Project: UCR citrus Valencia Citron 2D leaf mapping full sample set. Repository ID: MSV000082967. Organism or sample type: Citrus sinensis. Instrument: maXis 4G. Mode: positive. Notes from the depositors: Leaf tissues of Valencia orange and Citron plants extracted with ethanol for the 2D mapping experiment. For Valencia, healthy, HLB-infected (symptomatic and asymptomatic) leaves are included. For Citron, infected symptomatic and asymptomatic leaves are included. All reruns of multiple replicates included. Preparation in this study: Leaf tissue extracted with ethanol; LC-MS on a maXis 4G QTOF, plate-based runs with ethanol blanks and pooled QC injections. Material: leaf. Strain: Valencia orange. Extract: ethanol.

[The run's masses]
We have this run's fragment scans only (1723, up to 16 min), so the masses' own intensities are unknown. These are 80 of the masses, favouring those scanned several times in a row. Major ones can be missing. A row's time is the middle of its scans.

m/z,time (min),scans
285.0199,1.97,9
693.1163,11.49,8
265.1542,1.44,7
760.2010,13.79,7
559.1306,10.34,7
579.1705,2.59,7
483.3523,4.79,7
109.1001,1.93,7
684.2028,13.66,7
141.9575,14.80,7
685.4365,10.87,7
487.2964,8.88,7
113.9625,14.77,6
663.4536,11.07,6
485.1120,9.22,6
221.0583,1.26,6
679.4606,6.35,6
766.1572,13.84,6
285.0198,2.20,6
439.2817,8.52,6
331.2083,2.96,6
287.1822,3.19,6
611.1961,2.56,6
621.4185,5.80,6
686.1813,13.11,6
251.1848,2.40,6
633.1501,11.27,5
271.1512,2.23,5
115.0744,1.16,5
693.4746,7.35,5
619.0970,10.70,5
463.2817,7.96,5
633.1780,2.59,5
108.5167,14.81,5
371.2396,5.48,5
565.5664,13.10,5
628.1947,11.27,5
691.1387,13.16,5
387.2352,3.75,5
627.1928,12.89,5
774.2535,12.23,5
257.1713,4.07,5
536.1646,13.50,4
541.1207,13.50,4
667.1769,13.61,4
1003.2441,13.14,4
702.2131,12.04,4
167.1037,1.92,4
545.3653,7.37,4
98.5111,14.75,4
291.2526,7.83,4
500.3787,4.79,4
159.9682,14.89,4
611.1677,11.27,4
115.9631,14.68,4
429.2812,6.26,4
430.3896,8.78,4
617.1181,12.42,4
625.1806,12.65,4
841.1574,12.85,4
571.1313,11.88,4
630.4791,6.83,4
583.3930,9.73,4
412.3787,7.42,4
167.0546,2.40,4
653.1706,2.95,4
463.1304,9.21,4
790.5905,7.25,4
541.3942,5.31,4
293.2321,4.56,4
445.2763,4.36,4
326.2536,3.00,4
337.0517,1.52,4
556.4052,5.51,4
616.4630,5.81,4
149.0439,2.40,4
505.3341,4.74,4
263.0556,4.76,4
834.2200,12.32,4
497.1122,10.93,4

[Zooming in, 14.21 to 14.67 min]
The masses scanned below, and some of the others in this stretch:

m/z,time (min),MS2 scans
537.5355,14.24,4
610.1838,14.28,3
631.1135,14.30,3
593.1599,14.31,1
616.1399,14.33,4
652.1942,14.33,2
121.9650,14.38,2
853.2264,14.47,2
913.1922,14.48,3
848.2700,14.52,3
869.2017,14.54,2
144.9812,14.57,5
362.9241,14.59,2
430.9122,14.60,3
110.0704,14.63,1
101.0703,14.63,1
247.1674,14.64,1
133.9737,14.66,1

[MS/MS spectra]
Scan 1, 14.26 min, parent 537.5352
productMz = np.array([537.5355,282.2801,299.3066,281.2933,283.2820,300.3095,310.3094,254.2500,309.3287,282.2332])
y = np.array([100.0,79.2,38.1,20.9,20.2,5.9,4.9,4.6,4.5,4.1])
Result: Tentatively N-[2-(hexadecanoylamino)ethyl]hexadecanamide, CCCCCCCCCCCCCCCC(=O)NCCNC(=O)CCCCCCCCCCCCCCC or a related isomer (C34H68N2O2, [M+H]+). Class: Fatty Acyls.
Annotated peaks:
281.2933 = C18H37N2+
282.2801 = C18H36NO+
299.3066 = C18H39N2O+
310.3094 = C20H40NO+
537.5355 = precursor

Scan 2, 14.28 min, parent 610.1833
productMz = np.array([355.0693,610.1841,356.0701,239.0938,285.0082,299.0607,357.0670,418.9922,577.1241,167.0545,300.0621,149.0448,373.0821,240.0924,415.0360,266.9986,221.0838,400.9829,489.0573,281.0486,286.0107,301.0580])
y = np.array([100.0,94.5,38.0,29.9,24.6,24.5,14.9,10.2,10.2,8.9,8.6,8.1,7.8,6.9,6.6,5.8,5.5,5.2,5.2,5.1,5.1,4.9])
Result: Likely siloxane background ion.

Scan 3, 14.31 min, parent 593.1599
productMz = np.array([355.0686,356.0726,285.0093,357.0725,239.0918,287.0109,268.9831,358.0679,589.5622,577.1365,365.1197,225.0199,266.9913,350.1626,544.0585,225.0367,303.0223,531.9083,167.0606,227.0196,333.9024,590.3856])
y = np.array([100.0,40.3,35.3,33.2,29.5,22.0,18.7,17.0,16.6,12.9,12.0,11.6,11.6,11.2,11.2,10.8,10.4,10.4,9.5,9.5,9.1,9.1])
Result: Likely siloxane background ion. A better scan would help confirm this.

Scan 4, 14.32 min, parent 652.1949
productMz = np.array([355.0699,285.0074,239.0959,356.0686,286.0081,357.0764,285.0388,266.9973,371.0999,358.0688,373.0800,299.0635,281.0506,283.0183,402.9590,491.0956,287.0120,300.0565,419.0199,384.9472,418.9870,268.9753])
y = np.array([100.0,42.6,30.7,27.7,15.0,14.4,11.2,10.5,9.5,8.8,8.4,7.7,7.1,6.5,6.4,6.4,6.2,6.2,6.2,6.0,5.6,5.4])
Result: Likely siloxane background ion. A better scan would help confirm this.

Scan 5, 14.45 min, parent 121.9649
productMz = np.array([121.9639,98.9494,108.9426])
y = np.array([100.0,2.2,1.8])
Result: Likely inorganic or metal-containing ion. A better scan would help confirm this.

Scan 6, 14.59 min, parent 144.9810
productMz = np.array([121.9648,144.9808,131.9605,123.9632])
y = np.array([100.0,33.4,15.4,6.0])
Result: Likely inorganic or metal-containing ion.

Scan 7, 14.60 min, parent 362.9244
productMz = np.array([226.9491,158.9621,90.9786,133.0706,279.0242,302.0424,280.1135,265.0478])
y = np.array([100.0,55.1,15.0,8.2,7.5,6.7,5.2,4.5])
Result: Likely salt cluster ion.

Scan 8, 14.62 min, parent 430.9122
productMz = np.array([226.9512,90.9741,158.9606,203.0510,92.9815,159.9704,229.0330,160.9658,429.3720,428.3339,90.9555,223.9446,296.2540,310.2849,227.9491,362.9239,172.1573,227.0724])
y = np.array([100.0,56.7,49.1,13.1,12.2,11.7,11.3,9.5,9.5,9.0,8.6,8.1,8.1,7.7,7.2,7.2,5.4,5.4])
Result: Likely salt cluster ion.

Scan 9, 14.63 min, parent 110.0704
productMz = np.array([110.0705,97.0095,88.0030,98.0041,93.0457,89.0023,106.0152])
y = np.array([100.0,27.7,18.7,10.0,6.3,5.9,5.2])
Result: Composition C5H8N3+; not identified further. A better scan would help confirm this.

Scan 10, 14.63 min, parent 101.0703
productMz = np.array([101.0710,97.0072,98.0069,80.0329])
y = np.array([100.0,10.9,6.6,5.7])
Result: Tentative composition C4H9N2O+.

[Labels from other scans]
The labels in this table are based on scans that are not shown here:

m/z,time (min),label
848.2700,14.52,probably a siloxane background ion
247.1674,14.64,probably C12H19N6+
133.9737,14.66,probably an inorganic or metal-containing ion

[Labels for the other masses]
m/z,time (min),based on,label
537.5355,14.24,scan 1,"tentatively N-[2-(hexadecanoylamino)ethyl]hexadecanamide or an isomer, C34H68N2O2 [M+H]+, usually a lab contaminant"
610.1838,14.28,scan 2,probably a siloxane background ion
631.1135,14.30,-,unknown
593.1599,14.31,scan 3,probably a siloxane background ion
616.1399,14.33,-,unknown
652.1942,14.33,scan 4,probably a siloxane background ion
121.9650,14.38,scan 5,probably an inorganic or metal-containing ion
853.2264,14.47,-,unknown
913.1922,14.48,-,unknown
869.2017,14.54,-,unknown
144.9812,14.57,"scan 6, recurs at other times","probably an inorganic or metal-containing ion (perhaps background, or a peak's tail)"
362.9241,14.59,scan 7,probably a salt cluster ion
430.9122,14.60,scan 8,probably a salt cluster ion
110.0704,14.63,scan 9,probably C5H8N3+
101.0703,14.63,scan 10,tentatively C4H9N2O+